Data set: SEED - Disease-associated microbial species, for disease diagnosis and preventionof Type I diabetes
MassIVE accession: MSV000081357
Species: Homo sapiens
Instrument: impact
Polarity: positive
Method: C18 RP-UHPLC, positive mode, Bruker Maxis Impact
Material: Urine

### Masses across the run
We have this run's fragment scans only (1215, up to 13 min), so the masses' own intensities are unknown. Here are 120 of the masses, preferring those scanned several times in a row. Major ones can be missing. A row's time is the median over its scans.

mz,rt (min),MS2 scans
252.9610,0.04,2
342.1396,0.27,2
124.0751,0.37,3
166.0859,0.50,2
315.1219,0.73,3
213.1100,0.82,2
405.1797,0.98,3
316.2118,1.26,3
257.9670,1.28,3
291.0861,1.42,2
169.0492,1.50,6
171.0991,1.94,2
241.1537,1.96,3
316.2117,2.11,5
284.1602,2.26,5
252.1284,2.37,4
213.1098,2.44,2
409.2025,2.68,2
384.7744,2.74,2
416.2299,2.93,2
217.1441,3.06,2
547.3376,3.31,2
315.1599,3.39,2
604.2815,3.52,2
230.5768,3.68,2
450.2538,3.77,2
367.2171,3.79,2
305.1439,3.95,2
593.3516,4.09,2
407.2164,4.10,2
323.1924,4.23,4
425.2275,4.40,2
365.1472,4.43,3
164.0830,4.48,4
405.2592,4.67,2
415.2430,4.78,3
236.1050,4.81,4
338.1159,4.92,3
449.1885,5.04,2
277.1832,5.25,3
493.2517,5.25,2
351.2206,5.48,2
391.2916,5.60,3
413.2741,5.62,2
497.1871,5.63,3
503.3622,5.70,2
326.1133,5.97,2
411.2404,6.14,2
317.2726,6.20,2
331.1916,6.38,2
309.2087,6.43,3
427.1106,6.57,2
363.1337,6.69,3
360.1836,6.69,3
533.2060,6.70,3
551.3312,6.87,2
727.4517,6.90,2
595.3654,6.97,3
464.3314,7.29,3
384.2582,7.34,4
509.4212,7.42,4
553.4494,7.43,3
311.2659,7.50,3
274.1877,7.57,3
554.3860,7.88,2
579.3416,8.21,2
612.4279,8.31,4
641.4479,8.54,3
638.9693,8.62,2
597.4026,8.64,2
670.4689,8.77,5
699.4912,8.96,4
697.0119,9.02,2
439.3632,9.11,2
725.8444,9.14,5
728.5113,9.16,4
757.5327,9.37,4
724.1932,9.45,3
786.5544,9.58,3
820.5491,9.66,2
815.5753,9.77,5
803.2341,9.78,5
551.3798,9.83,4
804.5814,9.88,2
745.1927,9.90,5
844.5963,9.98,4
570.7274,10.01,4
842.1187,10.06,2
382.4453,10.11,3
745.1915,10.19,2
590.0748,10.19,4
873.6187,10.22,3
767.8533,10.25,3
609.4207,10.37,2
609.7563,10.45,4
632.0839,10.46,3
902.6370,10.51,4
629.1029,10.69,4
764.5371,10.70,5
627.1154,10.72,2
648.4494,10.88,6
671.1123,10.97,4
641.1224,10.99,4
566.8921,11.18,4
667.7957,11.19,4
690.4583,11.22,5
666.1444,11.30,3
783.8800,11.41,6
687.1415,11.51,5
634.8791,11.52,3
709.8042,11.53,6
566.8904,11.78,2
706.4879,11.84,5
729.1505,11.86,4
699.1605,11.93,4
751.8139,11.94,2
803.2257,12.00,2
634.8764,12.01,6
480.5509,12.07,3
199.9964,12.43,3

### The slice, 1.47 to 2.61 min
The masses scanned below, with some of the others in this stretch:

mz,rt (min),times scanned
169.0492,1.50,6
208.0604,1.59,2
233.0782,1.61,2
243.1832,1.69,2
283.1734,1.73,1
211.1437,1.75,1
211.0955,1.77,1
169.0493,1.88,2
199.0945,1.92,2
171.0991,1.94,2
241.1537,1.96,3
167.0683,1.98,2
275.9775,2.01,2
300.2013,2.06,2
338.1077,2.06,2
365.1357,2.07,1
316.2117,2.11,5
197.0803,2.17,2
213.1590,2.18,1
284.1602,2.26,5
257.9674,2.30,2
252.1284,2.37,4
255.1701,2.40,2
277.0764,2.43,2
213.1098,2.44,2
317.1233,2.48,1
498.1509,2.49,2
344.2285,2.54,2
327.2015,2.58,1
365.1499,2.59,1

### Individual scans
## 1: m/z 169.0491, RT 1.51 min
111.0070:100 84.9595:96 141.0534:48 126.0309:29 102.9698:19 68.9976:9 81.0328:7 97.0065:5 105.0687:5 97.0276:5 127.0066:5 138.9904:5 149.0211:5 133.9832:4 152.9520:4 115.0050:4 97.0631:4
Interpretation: Tentatively 2,6-Dimethoxyquinone, COC1=CC(=O)C=C(OC)C1=O (C8H8O4, [M+H]+). (p = 0.52). Class: Organooxygen compounds.
Ranked candidates for C8H8O4 [M+H]+: 0.52 2,6-Dimethoxyquinone, COC1=CC(=O)C=C(OC)C1=O; 0.14 2,5-Dimethoxy-1,4-benzoquinone, COC1=CC(=O)C(OC)=CC1=O; 0.06 3,5-dimethoxycyclohexa-3,5-diene-1,2-dione, COC1=CC(=O)C(=O)C(OC)=C1; 0.05 4,5-dimethoxycyclohexa-3,5-diene-1,2-dione, COC1=CC(=O)C(=O)C=C1OC; 0.03 2,3-Dimethoxy-1,4-benzoquinone, COC1=C(OC)C(=O)C=CC1=O; 0.20 none of these
Assigned peaks: 141.0534 C7H9O3+ loss of CO; 111.0070 C5H3O3+ loss of C3H6O; 97.0631 C6H9O+ loss of C2O3; 97.0276 C5H5O2+ loss of C3H4O2; 81.0328 C5H5O+ loss of C3H4O3; 68.9976 C3HO2+

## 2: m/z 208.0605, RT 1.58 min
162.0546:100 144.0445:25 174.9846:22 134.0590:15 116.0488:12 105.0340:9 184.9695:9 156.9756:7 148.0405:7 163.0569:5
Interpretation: Ion C10H10NO4+, likely [M+H]+ of C10H9NO4; structure open. This scan alone may not settle the call. (p = 0.93).
Ranked candidates for C10H9NO4 [M+H]+: 0.12 2-(7-hydroxy-2-oxo-1,3-dihydroindol-3-yl)acetic acid, O=C(O)CC1C(=O)Nc2c(O)cccc21; 0.04 2-(6-hydroxy-2-oxo-1,3-dihydroindol-3-yl)acetic acid, O=C(O)CC1C(=O)Nc2cc(O)ccc21; 0.03 2-(5-hydroxy-2-oxo-1,3-dihydroindol-3-yl)acetic acid, O=C(O)CC1C(=O)Nc2ccc(O)cc21 (in silico); 0.81 none of these
Assigned peaks: 162.0546 C9H8NO2+ loss of CH2O2; 148.0405 C8H6NO2+ loss of C2H4O2; 144.0445 C9H6NO+ loss of CH2O2 + H2O; 134.0590 C8H8NO+ loss of C2H2O3; 116.0488 C8H6N+ loss of C2H4O4; 105.0340 C7H5O+

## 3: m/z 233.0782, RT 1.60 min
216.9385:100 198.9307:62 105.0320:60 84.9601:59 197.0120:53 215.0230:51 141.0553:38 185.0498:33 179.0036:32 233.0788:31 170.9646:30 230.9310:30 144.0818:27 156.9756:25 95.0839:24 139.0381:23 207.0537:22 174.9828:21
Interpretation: Composition C11H14NaO4+; not identified further. Another ion of the same compound would help confirm this. Much of the strong signal is not assigned to this ion.

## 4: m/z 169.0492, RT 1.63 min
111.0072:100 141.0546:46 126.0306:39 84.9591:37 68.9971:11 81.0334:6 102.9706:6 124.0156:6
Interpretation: Tentatively 2,6-Dimethoxyquinone, COC1=CC(=O)C=C(OC)C1=O (C8H8O4, [M+H]+). (p = 0.60). Class: Organooxygen compounds.
Ranked candidates for C8H8O4 [M+H]+: 0.60 2,6-Dimethoxyquinone, COC1=CC(=O)C=C(OC)C1=O; 0.14 2,5-Dimethoxy-1,4-benzoquinone, COC1=CC(=O)C(OC)=CC1=O; 0.05 4,5-dimethoxycyclohexa-3,5-diene-1,2-dione, COC1=CC(=O)C(=O)C=C1OC; 0.04 3,5-dimethoxycyclohexa-3,5-diene-1,2-dione, COC1=CC(=O)C(=O)C(OC)=C1; 0.17 none of these
Assigned peaks: 141.0546 C7H9O3+ loss of CO; 111.0072 C5H3O3+ loss of C3H6O; 81.0334 C5H5O+ loss of C3H4O3; 68.9971 C3HO2+

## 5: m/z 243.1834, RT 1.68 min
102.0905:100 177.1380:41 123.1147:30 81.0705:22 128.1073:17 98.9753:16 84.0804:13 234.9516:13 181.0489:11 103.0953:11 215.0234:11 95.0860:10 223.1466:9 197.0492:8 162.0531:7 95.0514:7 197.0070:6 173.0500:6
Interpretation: Fragments with one fitting formula: 84.0804 C5H10N+, 81.0705 C6H9+. No confident formula. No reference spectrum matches.

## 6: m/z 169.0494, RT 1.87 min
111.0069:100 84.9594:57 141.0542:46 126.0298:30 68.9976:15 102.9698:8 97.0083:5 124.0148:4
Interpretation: Tentatively 2,6-Dimethoxyquinone, COC1=CC(=O)C=C(OC)C1=O (C8H8O4, [M+H]+). (p = 0.59). Class: Organooxygen compounds.
Ranked candidates for C8H8O4 [M+H]+: 0.59 2,6-Dimethoxyquinone, COC1=CC(=O)C=C(OC)C1=O; 0.14 2,5-Dimethoxy-1,4-benzoquinone, COC1=CC(=O)C(OC)=CC1=O; 0.05 4,5-dimethoxycyclohexa-3,5-diene-1,2-dione, COC1=CC(=O)C(=O)C=C1OC; 0.04 3,5-dimethoxycyclohexa-3,5-diene-1,2-dione, COC1=CC(=O)C(=O)C(OC)=C1; 0.18 none of these
Assigned peaks: 141.0542 C7H9O3+ loss of CO; 111.0069 C5H3O3+ loss of C3H6O; 68.9976 C3HO2+

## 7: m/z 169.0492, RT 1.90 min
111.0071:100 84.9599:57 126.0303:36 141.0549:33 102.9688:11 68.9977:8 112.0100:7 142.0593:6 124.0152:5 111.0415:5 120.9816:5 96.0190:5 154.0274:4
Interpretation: Tentatively 2,6-Dimethoxyquinone, COC1=CC(=O)C=C(OC)C1=O (C8H8O4, [M+H]+). (p = 0.59).
Ranked candidates for C8H8O4 [M+H]+: 0.59 2,6-Dimethoxyquinone, COC1=CC(=O)C=C(OC)C1=O; 0.14 2,5-Dimethoxy-1,4-benzoquinone, COC1=CC(=O)C(OC)=CC1=O; 0.05 4,5-dimethoxycyclohexa-3,5-diene-1,2-dione, COC1=CC(=O)C(=O)C=C1OC; 0.04 3,5-dimethoxycyclohexa-3,5-diene-1,2-dione, COC1=CC(=O)C(=O)C(OC)=C1; 0.18 none of these
Assigned peaks: 141.0549 C7H9O3+ loss of CO; 111.0071 C5H3O3+ loss of C3H6O; 68.9977 C3HO2+

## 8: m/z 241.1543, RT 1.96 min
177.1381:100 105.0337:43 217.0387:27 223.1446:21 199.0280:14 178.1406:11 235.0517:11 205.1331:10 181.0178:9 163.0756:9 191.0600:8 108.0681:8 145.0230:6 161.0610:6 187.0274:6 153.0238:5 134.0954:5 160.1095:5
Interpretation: Neutral losses: H2O to 223.1446, CH2O2 + H2O to 177.1381. Ranked ion formulas (unconfirmed): C12H21N2O3+, score 0.67. The first would be C12H20N2O3 as [M+H]+. If C12H21N2O3+: fragments: 223.1446 C12H19N2O2+, 205.1331 C12H17N2O+, 177.1381 C11H17N2+, 163.0756 C10H11O2+, 134.0954 C9H12N+, 105.0337 C7H5O+. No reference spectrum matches.

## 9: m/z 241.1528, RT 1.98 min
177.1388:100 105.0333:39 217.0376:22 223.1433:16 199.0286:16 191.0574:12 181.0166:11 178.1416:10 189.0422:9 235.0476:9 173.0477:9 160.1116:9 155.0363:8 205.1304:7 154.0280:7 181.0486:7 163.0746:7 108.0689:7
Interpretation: Neutral losses: H2O to 223.1433. Ranked ion formulas (unconfirmed): C12H21N2O3+, score 0.30. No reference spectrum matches.

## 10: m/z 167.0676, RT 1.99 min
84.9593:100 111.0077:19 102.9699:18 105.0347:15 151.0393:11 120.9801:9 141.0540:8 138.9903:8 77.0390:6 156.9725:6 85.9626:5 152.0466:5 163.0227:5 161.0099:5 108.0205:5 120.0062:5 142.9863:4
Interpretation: Likely inorganic or metal-containing ion. (p = 0.80)

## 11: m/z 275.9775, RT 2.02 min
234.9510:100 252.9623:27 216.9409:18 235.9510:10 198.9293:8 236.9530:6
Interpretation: Likely inorganic or metal-containing ion. (p = 0.80)

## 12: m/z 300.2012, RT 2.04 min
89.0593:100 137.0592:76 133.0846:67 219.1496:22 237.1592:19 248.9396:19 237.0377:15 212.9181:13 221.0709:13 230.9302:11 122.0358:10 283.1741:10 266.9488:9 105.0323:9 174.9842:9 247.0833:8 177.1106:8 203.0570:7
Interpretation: [M+NH4]+ of C12H26O7, probably Hexaethylene glycol, OCCOCCOCCOCCOCCOCCO. This scan alone may not settle the call. (p = 0.79).
Ranked candidates for C12H26O7 [M+NH4]+: 0.79 Hexaethylene glycol, OCCOCCOCCOCCOCCOCCO; 0.21 none of these
Assigned peaks: 283.1741 C12H27O7+ loss of NH3; 137.0592 C8H9O2+; 133.0846 C6H13O3+ (piece *CCOCCOCCO); 105.0323 C7H5O+; 89.0593 C4H9O2+ (piece *CCOCCO)

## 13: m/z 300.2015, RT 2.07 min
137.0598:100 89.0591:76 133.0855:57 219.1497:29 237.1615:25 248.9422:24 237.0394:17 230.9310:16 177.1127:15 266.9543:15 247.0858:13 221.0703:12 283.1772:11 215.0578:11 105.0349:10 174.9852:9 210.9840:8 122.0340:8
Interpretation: [M+NH4]+ of C12H26O7, probably Hexaethylene glycol, OCCOCCOCCOCCOCCOCCO. This scan alone may not settle the call. (p = 0.78).
Ranked candidates for C12H26O7 [M+NH4]+: 0.78 Hexaethylene glycol, OCCOCCOCCOCCOCCOCCO; 0.22 none of these
Assigned peaks: 283.1772 C12H27O7+ loss of NH3; 137.0598 C8H9O2+; 133.0855 C6H13O3+ (piece *CCOCCOCCO); 105.0349 C7H5O+; 89.0591 C4H9O2+ (piece *CCOCCO)

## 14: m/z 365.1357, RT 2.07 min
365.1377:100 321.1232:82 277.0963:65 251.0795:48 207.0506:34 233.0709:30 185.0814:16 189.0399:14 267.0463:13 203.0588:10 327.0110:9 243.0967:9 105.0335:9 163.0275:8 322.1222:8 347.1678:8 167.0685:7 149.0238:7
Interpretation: Likely metal adduct ion. (p = 0.57)

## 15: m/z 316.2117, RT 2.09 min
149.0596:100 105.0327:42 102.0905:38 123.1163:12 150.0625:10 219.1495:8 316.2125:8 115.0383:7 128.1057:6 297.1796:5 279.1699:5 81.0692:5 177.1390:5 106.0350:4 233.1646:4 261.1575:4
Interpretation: Best ion formula, uncertain: C16H30NO5+. (p = 0.66).
Assigned peaks: 316.2125 C16H30NO5+ (precursor); 149.0596 C9H9O2+; 123.1163 C9H15+; 115.0383 C5H7O3+; 105.0327 C7H5O+; 81.0692 C6H9+

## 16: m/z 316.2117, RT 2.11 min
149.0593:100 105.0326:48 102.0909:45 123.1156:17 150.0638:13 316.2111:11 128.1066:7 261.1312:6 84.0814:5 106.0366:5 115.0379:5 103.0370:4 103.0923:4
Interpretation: Best ion formula, uncertain: C16H30NO5+. (p = 0.66).
Assigned peaks: 316.2111 C16H30NO5+ (precursor); 149.0593 C9H9O2+; 123.1156 C9H15+; 115.0379 C5H7O3+; 105.0326 C7H5O+

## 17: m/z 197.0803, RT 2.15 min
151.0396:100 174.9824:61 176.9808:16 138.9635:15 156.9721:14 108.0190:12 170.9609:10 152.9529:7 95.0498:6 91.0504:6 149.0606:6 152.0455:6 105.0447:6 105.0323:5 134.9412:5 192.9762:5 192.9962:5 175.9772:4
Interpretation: Best ion formula, uncertain: C10H13O4+. Much of the strong signal is not assigned to this ion.

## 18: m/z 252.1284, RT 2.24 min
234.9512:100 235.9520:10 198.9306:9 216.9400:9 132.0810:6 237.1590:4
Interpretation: Likely inorganic or metal-containing ion. (p = 0.80)

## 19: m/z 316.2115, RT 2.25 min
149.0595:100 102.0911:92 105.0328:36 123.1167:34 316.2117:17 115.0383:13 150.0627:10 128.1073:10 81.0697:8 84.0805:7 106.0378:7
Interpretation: Ion C16H30NO5+, likely [M+H]+ of C16H29NO5; structure open. (p = 0.88).
Ranked candidates for C16H29NO5 [M+H]+: 0.21 COC(=O)CCC(=O)OCCN1C(C)(C)CC(O)CC1(C)C; 0.06 COC(=O)CCC(=O)OC1CC(C)(C)N(CCO)C(C)(C)C1 (in silico); 0.73 none of these
Assigned peaks: 316.2117 C16H30NO5+ (precursor); 149.0595 C9H9O2+; 128.1073 C7H14NO+; 123.1167 C9H15+; 115.0383 C5H7O3+; 105.0328 C7H5O+; 102.0911 C5H12NO+; 84.0805 C5H10N+; 81.0697 C6H9+

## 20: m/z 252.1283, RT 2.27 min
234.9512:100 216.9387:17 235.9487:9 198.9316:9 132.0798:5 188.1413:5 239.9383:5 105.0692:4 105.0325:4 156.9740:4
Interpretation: Likely inorganic or metal-containing ion. (p = 0.80)

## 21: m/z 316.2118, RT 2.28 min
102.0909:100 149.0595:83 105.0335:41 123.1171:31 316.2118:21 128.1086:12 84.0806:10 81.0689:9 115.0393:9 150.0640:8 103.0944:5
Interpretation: Ion C16H30NO5+, likely [M+H]+ of C16H29NO5; structure open. (p = 0.88).
Ranked candidates for C16H29NO5 [M+H]+: 0.21 COC(=O)CCC(=O)OCCN1C(C)(C)CC(O)CC1(C)C; 0.06 COC(=O)CCC(=O)OC1CC(C)(C)N(CCO)C(C)(C)C1 (in silico); 0.73 none of these
Assigned peaks: 316.2118 C16H30NO5+ (precursor); 149.0595 C9H9O2+; 128.1086 C7H14NO+; 123.1171 C9H15+; 115.0393 C5H7O3+; 105.0335 C7H5O+; 102.0909 C5H12NO+; 84.0806 C5H10N+; 81.0689 C6H9+

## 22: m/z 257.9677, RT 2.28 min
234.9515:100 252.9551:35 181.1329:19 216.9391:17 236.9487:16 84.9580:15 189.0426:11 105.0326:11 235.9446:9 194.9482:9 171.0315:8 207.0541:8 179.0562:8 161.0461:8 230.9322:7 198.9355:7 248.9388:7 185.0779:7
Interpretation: Likely inorganic or metal-containing ion. (p = 0.80)

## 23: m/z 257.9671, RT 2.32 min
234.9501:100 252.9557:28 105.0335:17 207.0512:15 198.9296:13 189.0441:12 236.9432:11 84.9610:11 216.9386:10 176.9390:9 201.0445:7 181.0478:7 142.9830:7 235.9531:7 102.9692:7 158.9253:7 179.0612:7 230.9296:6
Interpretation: Likely inorganic or metal-containing ion. This scan alone may not settle the call. (p = 0.73)

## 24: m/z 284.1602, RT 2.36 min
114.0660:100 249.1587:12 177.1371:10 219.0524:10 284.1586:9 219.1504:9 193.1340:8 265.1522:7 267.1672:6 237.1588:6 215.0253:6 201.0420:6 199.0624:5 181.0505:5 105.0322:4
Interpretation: Best ion formula, uncertain: C13H22N3O4+. Another ion of the same compound would help confirm this. (p = 0.64).
Assigned peaks: 284.1586 C13H22N3O4+ (precursor); 193.1340 C11H17N2O+ loss of C2H5NO3; 181.0505 C9H9O4+; 177.1371 C11H17N2+; 114.0660 C4H8N3O+

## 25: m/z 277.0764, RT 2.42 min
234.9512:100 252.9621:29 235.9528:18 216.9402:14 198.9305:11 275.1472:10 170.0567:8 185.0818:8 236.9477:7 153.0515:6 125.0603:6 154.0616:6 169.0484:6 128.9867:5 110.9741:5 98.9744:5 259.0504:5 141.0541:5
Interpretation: Best ion formula, uncertain: C12H13N4O2S+. This scan alone may not settle the call. Much of the strong signal is not assigned to this ion.

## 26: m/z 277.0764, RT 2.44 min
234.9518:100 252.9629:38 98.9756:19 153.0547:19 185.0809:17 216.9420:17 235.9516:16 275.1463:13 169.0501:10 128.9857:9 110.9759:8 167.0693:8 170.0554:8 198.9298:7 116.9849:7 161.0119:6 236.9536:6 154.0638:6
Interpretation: Composition C12H13N4O2S+; not identified further. This scan alone may not settle the call. Much of the strong signal is not assigned to this ion.

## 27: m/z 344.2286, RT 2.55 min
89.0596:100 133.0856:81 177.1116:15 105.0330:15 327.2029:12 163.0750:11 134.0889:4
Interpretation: Best structure, with high confidence: heptaethylene glycol, OCCOCCOCCOCCOCCOCCOCCO (C14H30O8, [M+NH4]+). (p = 0.93).
Ranked candidates for C14H30O8 [M+NH4]+: 0.93 heptaethylene glycol, OCCOCCOCCOCCOCCOCCOCCO; 0.07 none of these
Assigned peaks: 327.2029 C14H31O8+ loss of NH3; 177.1116 C8H17O4+ (piece *CCOCCOCCOCCO); 163.0750 C10H11O2+; 133.0856 C6H13O3+ (piece *CCOCCOCCO); 105.0330 C7H5O+; 89.0596 C4H9O2+ (piece *CCOCCO)

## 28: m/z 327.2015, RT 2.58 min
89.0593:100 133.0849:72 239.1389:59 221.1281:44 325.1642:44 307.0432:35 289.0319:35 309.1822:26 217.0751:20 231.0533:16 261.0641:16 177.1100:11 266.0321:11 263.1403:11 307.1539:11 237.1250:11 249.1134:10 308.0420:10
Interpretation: Comes out with scan 27, and the two masses fit one molecule, C14H30O8, as [M+NH4]+ there and [M+H]+ here. Tentatively heptaethylene glycol, OCCOCCOCCOCCOCCOCCOCCO (C14H30O8, [M+H]+). Much of the strong signal is not assigned to this ion.

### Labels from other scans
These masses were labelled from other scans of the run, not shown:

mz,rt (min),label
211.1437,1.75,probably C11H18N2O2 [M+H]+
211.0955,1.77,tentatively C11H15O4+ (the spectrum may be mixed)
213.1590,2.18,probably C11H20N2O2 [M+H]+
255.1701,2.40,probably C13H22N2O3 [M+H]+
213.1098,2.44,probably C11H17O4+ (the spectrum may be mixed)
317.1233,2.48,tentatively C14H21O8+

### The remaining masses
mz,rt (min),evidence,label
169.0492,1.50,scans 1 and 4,"tentatively 2,6-Dimethoxyquinone, C8H8O4 [M+H]+"
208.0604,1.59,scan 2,probably C10H9NO4 [M+H]+
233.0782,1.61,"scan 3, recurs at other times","probably C11H14NaO4+ (the spectrum may be mixed) (perhaps background, or a peak's tail)"
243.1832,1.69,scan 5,no label
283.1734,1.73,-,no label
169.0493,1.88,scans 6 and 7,"tentatively 2,6-Dimethoxyquinone, C8H8O4 [M+H]+"
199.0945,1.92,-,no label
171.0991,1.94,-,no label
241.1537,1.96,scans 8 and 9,no label
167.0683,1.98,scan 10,probably an inorganic or metal-containing ion
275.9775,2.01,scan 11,probably an inorganic or metal-containing ion
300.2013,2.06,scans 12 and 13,"likely Hexaethylene glycol, C12H26O7 [M+NH4]+, usually a lab contaminant"
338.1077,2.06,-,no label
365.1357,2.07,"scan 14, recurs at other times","probably a metal adduct ion (perhaps background, or a peak's tail)"
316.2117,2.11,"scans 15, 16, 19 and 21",probably C16H29NO5 [M+H]+
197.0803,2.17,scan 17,tentatively C10H13O4+ (the spectrum may be mixed)
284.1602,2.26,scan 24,tentatively C13H22N3O4+
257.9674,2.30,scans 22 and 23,probably an inorganic or metal-containing ion
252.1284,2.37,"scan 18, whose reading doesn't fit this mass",no label
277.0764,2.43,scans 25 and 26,tentatively C12H13N4O2S+ (the spectrum may be mixed)
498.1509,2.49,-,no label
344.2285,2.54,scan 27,"heptaethylene glycol, C14H30O8 [M+NH4]+, usually a lab contaminant"
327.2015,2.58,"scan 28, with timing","probably [M+H]+ of the molecule that gives 344.2285 (heptaethylene glycol), usually a lab contaminant"
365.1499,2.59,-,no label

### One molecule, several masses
- At 2.54 min, 2 masses probably come from one molecule, heptaethylene glycol (C14H30O8), usually a lab contaminant: 344.2285 [M+NH4]+ and 327.2015 [M+H]+.